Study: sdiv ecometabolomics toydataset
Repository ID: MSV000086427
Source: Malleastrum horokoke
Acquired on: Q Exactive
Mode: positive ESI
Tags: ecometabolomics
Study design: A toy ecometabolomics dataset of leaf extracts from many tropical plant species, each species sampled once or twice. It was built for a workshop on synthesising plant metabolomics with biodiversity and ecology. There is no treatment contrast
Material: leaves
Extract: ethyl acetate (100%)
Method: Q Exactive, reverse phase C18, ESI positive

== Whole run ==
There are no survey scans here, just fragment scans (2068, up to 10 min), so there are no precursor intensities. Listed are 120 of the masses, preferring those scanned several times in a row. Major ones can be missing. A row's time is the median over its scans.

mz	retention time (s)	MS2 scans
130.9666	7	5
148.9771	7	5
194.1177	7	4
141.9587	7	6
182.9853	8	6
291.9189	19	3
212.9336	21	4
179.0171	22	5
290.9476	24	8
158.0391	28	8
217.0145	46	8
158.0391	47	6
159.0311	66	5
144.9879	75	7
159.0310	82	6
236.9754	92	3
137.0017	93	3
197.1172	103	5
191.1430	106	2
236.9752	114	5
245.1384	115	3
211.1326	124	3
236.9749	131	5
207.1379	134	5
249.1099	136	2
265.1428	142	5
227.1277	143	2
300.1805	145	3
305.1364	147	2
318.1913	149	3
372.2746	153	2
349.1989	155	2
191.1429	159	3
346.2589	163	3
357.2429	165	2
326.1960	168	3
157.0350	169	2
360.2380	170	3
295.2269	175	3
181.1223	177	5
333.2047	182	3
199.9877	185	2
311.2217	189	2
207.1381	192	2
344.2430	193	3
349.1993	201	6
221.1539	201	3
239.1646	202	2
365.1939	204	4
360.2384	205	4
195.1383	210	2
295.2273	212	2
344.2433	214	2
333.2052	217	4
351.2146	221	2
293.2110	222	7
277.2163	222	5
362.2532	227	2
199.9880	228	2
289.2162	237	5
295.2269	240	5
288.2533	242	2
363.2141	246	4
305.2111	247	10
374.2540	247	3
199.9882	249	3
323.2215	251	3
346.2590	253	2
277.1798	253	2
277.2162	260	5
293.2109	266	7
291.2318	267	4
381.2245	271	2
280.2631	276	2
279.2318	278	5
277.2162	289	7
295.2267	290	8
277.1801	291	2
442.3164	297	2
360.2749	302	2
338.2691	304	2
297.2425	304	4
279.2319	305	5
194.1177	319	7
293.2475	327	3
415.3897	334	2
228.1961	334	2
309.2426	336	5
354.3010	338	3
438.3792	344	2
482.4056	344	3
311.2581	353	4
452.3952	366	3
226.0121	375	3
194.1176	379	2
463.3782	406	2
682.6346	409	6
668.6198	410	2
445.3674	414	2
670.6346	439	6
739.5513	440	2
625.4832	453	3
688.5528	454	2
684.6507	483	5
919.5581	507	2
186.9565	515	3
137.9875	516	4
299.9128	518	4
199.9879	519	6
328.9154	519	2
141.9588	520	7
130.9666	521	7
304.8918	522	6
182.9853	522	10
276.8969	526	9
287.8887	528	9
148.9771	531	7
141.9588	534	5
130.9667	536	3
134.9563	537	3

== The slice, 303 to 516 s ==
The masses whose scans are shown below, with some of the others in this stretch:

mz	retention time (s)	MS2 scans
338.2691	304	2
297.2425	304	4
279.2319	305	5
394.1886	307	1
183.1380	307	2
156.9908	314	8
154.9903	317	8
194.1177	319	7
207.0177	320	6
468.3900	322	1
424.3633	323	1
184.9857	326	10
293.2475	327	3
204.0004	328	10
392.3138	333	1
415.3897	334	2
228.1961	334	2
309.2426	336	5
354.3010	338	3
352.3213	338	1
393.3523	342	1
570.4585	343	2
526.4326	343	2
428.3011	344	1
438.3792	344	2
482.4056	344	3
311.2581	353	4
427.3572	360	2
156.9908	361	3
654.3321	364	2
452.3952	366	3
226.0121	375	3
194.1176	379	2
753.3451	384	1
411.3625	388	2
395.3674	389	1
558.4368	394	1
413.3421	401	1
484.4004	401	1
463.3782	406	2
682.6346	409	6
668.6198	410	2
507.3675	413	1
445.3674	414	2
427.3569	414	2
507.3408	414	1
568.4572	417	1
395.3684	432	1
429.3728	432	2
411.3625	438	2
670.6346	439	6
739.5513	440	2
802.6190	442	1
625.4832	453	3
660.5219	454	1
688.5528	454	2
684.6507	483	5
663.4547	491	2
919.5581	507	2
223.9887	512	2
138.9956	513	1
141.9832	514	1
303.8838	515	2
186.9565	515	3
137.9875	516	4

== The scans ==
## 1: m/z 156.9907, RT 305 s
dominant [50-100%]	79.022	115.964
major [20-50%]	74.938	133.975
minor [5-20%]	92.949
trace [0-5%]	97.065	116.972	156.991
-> Likely inorganic or metal-containing ion. (p = 0.80)

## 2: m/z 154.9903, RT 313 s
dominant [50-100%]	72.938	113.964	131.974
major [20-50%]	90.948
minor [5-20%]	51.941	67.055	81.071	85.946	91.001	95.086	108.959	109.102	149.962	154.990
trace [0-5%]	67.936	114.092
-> Likely inorganic or metal-containing ion. (p = 0.80)

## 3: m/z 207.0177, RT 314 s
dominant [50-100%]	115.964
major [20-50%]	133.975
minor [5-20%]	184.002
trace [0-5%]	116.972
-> Likely inorganic or metal-containing ion. (p = 0.80)

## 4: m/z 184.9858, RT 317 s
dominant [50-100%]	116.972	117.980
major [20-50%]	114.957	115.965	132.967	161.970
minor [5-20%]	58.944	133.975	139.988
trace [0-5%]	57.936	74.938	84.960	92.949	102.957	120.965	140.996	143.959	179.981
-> Likely inorganic or metal-containing ion. (p = 0.80)

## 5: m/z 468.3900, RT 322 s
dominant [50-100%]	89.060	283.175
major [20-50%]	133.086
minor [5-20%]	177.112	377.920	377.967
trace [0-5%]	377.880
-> C24H54NO7+; most likely C24H50O7 as [M+NH4]+. No structure assigned. (p = 0.88). Class: Organooxygen compounds.
Structure candidates for C24H50O7 [M+NH4]+, most likely first: 0.09 Hexaethylene glycol monododecyl ether, CCCCCCCCCCCCOCCOCCOCCOCCOCCOCCO | 0.05 CCCCCCCCCCC(C)OCCOCCOCCOCCOCCOCCO (in silico) | 0.04 CCCCCCCC(CCCC)OCCOCCOCCOCCOCCOCCO | 0.82 none of these
Peak assignments: 283.175 C12H27O7+ loss of C12H27N

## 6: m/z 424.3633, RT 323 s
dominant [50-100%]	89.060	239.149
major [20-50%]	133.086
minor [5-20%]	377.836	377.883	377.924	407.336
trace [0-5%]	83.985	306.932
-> [M+NH4]+ of C22H46O6; probably Laureth-5, CCCCCCCCCCCCOCCOCCOCCOCCOCCO or a near isomer. (p = 0.75). Class: Organooxygen compounds.
Structure candidates for C22H46O6 [M+NH4]+, most likely first: 0.24 Laureth-5, CCCCCCCCCCCCOCCOCCOCCOCCOCCO | 0.17 CCCCCCCCCCC(C)OCCOCCOCCOCCOCCO | 0.09 CCCCCCCCCC(CC)OCCOCCOCCOCCOCCO | 0.04 CCCCCCCC(CCCC)OCCOCCOCCOCCOCCO | 0.46 none of these
Peak assignments: 239.149 C10H23O6+ loss of C12H27N | 407.336 C22H47O6+ loss of NH3

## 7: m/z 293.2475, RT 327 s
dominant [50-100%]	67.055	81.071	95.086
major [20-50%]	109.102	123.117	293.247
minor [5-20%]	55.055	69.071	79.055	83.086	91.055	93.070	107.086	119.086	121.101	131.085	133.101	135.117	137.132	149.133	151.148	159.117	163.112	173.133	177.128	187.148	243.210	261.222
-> A weak lead: FA 18:3 methyl ester, C19H32O2, [M+H]+. (p = 0.59).
Peak assignments: 55.055 C4H7+ | 67.055 C5H7+ | 69.071 C5H9+ | 79.055 C6H7+ | 81.071 C6H9+ | 83.086 C6H11+ | 91.055 C7H7+ | 93.070 C7H9+ | 95.086 C7H11+ loss of C12H22O2 | 107.086 C8H11+ loss of C11H22O2 | 109.102 C8H13+ loss of C11H20O2 | 119.086 C9H11+ loss of C10H22O2 | 121.101 C9H13+ loss of C10H20O2 | 123.117 C9H15+ loss of C10H18O2 | 131.085 C10H11+ | 133.101 C10H13+ loss of C9H20O2 | 135.117 C10H15+ loss of C9H18O2 | 137.132 C10H17+ loss of C9H16O2 | 149.133 C11H17+ loss of C8H16O2 | 151.148 C11H19+ loss of C8H14O2 | 159.117 C12H15+ | 163.112 C11H15O+ loss of C8H18O | 177.128 C12H17O+ loss of C7H16O | 243.210 C18H27+ | 261.222 C18H29O+ loss of CH4O | 293.247 C19H33O2+ precursor

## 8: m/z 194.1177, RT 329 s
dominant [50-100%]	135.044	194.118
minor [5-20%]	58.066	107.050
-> C11H16NO2+; most likely C11H16NO2 as [M]+. No structure assigned. (p = 0.88).
Structure candidates for C11H16NO2 [M]+, most likely first: 0.57 (4-carboxyphenyl)methyl-trimethylazanium, C[N+](C)(C)Cc1ccc(C(=O)O)cc1 | 0.06 (3-carboxyphenyl)methyl-trimethylazanium, C[N+](C)(C)Cc1cccc(C(=O)O)c1 | 0.37 none of these
Peak assignments: 58.066 C3H8N+ loss of C8H8O2 | 107.050 C7H7O+ loss of C4H9NO | 135.044 C8H7O2+ loss of C3H9N | 194.118 C11H16NO2+ precursor

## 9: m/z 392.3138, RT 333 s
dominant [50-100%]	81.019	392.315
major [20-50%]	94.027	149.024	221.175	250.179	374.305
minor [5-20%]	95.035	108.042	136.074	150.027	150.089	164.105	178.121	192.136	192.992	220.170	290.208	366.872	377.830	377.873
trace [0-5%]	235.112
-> Tentative composition C22H43NNaO3+. (p = 0.66).
Peak assignments: 94.027 C3H5NNaO+ | 108.042 C4H7NNaO+ | 136.074 C6H11NNaO+ | 150.089 C7H13NNaO+ | 164.105 C8H15NNaO+ | 178.121 C9H17NNaO+ | 192.136 C10H19NNaO+ | 250.179 C13H25NNaO2+ loss of C9H18O | 374.305 C22H41NNaO2+ loss of H2O | 392.315 C22H43NNaO3+ precursor

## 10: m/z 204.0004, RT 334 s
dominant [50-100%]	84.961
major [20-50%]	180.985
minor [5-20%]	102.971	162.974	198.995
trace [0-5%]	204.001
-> Likely inorganic or metal-containing ion. (p = 0.80)

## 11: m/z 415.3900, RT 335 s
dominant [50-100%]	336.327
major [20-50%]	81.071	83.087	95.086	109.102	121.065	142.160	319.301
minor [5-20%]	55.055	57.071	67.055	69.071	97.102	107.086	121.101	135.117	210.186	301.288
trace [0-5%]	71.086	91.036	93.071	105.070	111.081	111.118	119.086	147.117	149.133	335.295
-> Tentative formulas, best first: C24H51N2O3+ 0.51. The first would be C24H50N2O3 as [M+H]+. Assuming C24H51N2O3+: fragment formulas: 336.327 C22H42NO+, 319.301 C22H39O+, 210.186 C13H24NO+, 147.117 C11H15+, 142.160 C9H20N+, 135.117 C10H15+, 121.101 C9H13+, 121.065 C8H9O+, 119.086 C9H11+, 109.102 C8H13+, 107.086 C8H11+, 97.102 C7H13+, 95.086 C7H11+, 93.071 C7H9+, 83.087 C6H11+, 81.071 C6H9+, 71.086 C5H11+, 69.071 C5H9+, 67.055 C5H7+, 57.071 C4H9+, 55.055 C4H7+.

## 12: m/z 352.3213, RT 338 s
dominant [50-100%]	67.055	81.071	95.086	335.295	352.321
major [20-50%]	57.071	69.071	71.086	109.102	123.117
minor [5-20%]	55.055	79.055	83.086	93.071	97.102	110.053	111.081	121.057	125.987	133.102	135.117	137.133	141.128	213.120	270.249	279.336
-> C22H42NO2+; most likely C22H38O2 as [M+NH4]+. No structure assigned. (p = 0.90). Class: Fatty Acyls.
Peak assignments: 55.055 C4H7+ | 57.071 C4H9+ | 67.055 C5H7+ | 69.071 C5H9+ | 71.086 C5H11+ | 79.055 C6H7+ | 81.071 C6H9+ | 83.086 C6H11+ | 93.071 C7H9+ | 95.086 C7H11+ | 97.102 C7H13+ | 109.102 C8H13+ | 111.081 C7H11O+ | 123.117 C9H15+ | 133.102 C10H13+ | 135.117 C10H15+ | 137.133 C10H17+ | 141.128 C9H17O+ | 335.295 C22H39O2+ loss of NH3 | 352.321 C22H42NO2+ precursor

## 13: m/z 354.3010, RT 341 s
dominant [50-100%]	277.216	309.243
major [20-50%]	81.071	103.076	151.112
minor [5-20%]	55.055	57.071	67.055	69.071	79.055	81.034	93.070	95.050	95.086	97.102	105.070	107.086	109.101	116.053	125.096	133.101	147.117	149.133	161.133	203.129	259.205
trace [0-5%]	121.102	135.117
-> C21H40NO3+; most likely C21H36O3 as [M+NH4]+. No structure assigned. (p = 0.72).
Structure candidates for C21H36O3 [M+NH4]+, most likely first: 0.07 CCCCCc1ccc(CCCCCCCCCCCC(=O)O)o1 (in silico) | 0.07 propan-2-yl 9-(5-pentylfuran-2-yl)nonanoate, CCCCCc1ccc(CCCCCCCCC(=O)OC(C)C)o1 | 0.86 none of these
Peak assignments: 55.055 C4H7+ | 57.071 C4H9+ | 67.055 C5H7+ | 69.071 C5H9+ | 79.055 C6H7+ | 81.034 C5H5O+ | 81.071 C6H9+ | 93.070 C7H9+ | 95.050 C6H7O+ | 95.086 C7H11+ | 97.102 C7H13+ | 103.076 C5H11O2+ | 105.070 C8H9+ | 107.086 C8H11+ | 109.101 C8H13+ | 121.102 C9H13+ | 125.096 C8H13O+ | 133.101 C10H13+ | 135.117 C10H15+ | 147.117 C11H15+ | 149.133 C11H17+ | 151.112 C10H15O+ | 161.133 C12H17+ | 259.205 C18H27O+ | 277.216 C18H29O2+ | 309.243 C19H33O3+ loss of C2H7N

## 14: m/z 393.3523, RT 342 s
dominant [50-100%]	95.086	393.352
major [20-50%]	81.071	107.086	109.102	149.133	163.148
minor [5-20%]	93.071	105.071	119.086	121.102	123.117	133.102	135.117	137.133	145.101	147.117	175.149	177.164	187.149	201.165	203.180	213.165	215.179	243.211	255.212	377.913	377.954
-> Tentative composition C29H45+. (p = 0.87).
Peak assignments: 81.071 C6H9+ | 93.071 C7H9+ | 95.086 C7H11+ | 105.071 C8H9+ | 107.086 C8H11+ | 109.102 C8H13+ | 119.086 C9H11+ | 121.102 C9H13+ | 123.117 C9H15+ | 133.102 C10H13+ | 135.117 C10H15+ | 137.133 C10H17+ | 145.101 C11H13+ | 147.117 C11H15+ | 149.133 C11H17+ | 163.148 C12H19+ | 175.149 C13H19+ | 177.164 C13H21+ | 187.149 C14H19+ | 201.165 C15H21+ loss of C14H24 | 203.180 C15H23+ loss of C14H22 | 213.165 C16H21+ loss of C13H24 | 215.179 C16H23+ loss of C13H22 | 243.211 C18H27+ loss of C11H18 | 255.212 C19H27+ loss of C10H18 | 393.352 C29H45+ precursor

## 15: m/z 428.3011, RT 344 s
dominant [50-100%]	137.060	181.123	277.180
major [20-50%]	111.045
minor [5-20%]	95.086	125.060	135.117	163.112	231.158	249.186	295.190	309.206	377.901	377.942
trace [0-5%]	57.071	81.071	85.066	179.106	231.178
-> C23H42NO6+; most likely C23H38O6 as [M+NH4]+. No structure assigned. (p = 0.84).
Peak assignments: 81.071 C6H9+ | 95.086 C7H11+ | 111.045 C6H7O2+ | 125.060 C7H9O2+ | 135.117 C10H15+ | 137.060 C8H9O2+ | 163.112 C11H15O+ | 181.123 C11H17O2+ | 249.186 C16H25O2+ loss of C7H17NO4 | 295.190 C17H27O4+ loss of C6H15NO2 | 309.206 C18H29O4+ loss of C5H13NO2

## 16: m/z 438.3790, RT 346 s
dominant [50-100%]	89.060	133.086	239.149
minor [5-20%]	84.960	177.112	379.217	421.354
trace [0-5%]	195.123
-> C23H52NO6+; most likely C23H48O6 as [M+NH4]+. No structure assigned. (p = 0.88). Class: Organooxygen compounds.
Structure candidates for C23H48O6 [M+NH4]+, most likely first: 0.13 2-[2-[2-[2-(2-tridecoxyethoxy)ethoxy]ethoxy]ethoxy]ethanol, CCCCCCCCCCCCCOCCOCCOCCOCCOCCO | 0.08 CCCCCCCCCCCC(C)OCCOCCOCCOCCOCCO (in silico) | 0.03 CCCCCCCC(CCCCC)OCCOCCOCCOCCOCCO | 0.76 none of these
Peak assignments: 195.123 C8H19O5+ | 239.149 C10H23O6+ loss of C13H29N | 421.354 C23H49O6+ loss of NH3

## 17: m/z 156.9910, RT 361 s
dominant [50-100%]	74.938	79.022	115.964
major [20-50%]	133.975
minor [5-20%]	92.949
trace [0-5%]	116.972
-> Likely inorganic or metal-containing ion. (p = 0.80)

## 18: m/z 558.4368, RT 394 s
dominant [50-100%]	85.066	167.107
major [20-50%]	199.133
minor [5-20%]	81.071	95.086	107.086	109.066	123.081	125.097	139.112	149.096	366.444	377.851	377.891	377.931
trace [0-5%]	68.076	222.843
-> Tentative formulas, best first: C31H60NO7+ 0.84. Assuming C31H60NO7+: peaks explained: 199.133 C11H19O3+, 167.107 C10H15O2+, 149.096 C10H13O+, 139.112 C9H15O+, 125.097 C8H13O+, 123.081 C8H11O+, 109.066 C7H9O+, 107.086 C8H11+, 95.086 C7H11+, 85.066 C5H9O+, 81.071 C6H9+.

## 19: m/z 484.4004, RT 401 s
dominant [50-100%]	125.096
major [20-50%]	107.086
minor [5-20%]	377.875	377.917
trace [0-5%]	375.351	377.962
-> Tentative formulas, best first: C28H54NO5+ 0.37. Small ions: 107.086 C8H11+.

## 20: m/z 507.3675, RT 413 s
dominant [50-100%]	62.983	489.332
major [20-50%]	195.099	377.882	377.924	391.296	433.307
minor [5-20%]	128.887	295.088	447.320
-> Tentative composition C28H52NaO6+. Another ion of the same compound would help confirm this.

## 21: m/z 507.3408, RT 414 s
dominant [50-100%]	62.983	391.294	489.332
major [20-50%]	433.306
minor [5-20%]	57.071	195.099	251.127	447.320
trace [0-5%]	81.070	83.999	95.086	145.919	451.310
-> Precursor loses H2O to 489.332, C2H4O2 to 447.320. Small ions: 57.071 C4H9+.

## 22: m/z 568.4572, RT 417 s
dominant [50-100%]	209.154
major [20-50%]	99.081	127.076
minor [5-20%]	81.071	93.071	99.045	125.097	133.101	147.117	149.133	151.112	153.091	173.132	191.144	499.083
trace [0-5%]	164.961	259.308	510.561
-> Tentative formulas, best first: C33H62NO6+ 0.78. Assuming C33H62NO6+: assigned ions: 209.154 C13H21O2+, 191.144 C13H19O+, 153.091 C9H13O2+, 151.112 C10H15O+, 149.133 C11H17+, 147.117 C11H15+, 133.101 C10H13+, 127.076 C7H11O2+, 125.097 C8H13O+, 99.081 C6H11O+, 99.045 C5H7O2+, 93.071 C7H9+, 81.071 C6H9+.

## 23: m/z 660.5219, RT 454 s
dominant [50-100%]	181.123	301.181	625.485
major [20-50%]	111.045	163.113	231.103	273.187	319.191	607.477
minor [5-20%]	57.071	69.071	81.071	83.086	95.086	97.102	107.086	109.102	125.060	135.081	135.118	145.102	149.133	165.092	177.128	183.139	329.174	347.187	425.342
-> Tentative composition C40H70NO6+. (p = 0.59).
Structure candidates for C40H66O6 [M+NH4]+, most likely first: 0.11 Cc1c(C)c2c(c(C)c1OCC(=O)CC(CCC(=O)C(C)C)C(=O)O)CCC(C)(CCCC(C)CCCC(C)CCCC(C)C)O2 | 0.89 none of these
Peak assignments: 57.071 C4H9+ | 69.071 C5H9+ | 81.071 C6H9+ | 83.086 C6H11+ | 95.086 C7H11+ | 97.102 C7H13+ | 107.086 C8H11+ | 109.102 C8H13+ | 111.045 C6H7O2+ | 125.060 C7H9O2+ | 135.081 C9H11O+ | 135.118 C10H15+ | 145.102 C11H13+ | 149.133 C11H17+ | 163.113 C11H15O+ | 165.092 C10H13O2+ | 177.128 C12H17O+ | 181.123 C11H17O2+ | 183.139 C11H19O2+ | 231.103 C14H15O3+ | 273.187 C18H25O2+ | 301.181 C19H25O3+ | 319.191 C19H27O4+ | 329.174 C20H25O4+ | 347.187 C20H27O5+ | 425.342 C29H45O2+ | 625.485 C40H65O5+ loss of H2O + NH3

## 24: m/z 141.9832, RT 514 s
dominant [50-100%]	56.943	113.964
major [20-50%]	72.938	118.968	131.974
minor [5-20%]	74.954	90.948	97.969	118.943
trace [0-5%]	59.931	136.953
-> Likely inorganic or metal-containing ion. (p = 0.80)

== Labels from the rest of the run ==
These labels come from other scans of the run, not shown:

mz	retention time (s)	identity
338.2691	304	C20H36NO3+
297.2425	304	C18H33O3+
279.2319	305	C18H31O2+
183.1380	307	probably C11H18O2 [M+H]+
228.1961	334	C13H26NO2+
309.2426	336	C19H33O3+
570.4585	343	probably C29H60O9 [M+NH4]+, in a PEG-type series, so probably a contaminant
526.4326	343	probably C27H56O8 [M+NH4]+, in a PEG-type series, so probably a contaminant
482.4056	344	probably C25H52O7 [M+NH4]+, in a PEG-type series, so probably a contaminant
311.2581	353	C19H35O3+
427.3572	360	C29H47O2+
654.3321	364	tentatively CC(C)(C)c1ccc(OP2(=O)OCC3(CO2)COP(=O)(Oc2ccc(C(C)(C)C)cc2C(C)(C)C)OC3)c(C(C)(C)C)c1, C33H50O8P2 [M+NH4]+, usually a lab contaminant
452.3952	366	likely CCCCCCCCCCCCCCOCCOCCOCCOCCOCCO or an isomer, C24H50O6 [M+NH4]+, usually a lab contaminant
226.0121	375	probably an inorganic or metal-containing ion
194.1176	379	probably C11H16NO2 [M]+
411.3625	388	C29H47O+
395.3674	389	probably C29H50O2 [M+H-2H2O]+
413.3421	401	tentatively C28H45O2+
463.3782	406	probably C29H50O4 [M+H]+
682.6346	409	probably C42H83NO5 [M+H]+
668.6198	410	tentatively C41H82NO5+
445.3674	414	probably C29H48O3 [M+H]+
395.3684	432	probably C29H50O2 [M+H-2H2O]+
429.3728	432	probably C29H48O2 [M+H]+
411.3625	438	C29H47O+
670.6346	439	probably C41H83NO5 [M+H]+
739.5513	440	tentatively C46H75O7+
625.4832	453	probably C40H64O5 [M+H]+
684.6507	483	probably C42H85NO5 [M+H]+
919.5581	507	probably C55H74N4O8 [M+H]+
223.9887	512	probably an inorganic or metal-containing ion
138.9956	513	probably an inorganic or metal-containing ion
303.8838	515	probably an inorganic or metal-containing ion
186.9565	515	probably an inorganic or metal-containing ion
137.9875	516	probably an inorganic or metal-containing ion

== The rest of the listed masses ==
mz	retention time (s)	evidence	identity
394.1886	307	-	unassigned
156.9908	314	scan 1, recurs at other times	probably an inorganic or metal-containing ion (perhaps background, or a peak's tail)
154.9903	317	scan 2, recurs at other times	probably an inorganic or metal-containing ion (perhaps background, or a peak's tail)
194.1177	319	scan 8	probably C11H16NO2 [M]+
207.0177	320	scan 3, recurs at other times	probably an inorganic or metal-containing ion (perhaps background, or a peak's tail)
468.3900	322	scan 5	probably C24H50O7 [M+NH4]+
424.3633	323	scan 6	likely Laureth-5 or an isomer, C22H46O6 [M+NH4]+, usually a lab contaminant
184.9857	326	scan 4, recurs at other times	probably an inorganic or metal-containing ion (perhaps background, or a peak's tail)
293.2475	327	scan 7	tentatively FA 18:3 methyl ester, C19H32O2 [M+H]+
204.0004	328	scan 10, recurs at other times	probably an inorganic or metal-containing ion (perhaps background, or a peak's tail)
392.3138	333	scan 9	tentatively C22H43NNaO3+
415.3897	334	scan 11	unassigned
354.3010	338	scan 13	probably C21H36O3 [M+NH4]+
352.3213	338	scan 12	probably C22H38O2 [M+NH4]+
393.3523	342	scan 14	tentatively C29H45+
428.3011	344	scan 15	probably C23H38O6 [M+NH4]+
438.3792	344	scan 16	probably C23H48O6 [M+NH4]+, in a PEG-type series, so probably a contaminant
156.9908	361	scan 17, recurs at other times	probably an inorganic or metal-containing ion (perhaps background, or a peak's tail)
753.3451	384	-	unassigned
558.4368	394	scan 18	unassigned
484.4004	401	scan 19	unassigned
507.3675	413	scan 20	tentatively C28H52NaO6+
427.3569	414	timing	probably [M+H-H2O]+ of the molecule that gives 445.3674 (C29H48O3)
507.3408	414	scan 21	unassigned
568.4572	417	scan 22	unassigned
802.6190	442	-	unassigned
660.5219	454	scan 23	tentatively C40H70NO6+
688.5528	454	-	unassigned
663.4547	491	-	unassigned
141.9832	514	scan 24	probably an inorganic or metal-containing ion

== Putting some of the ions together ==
- At 414 s, 2 masses probably come from one molecule, C29H48O3: 445.3674 [M+H]+ and 427.3569 [M+H-H2O]+.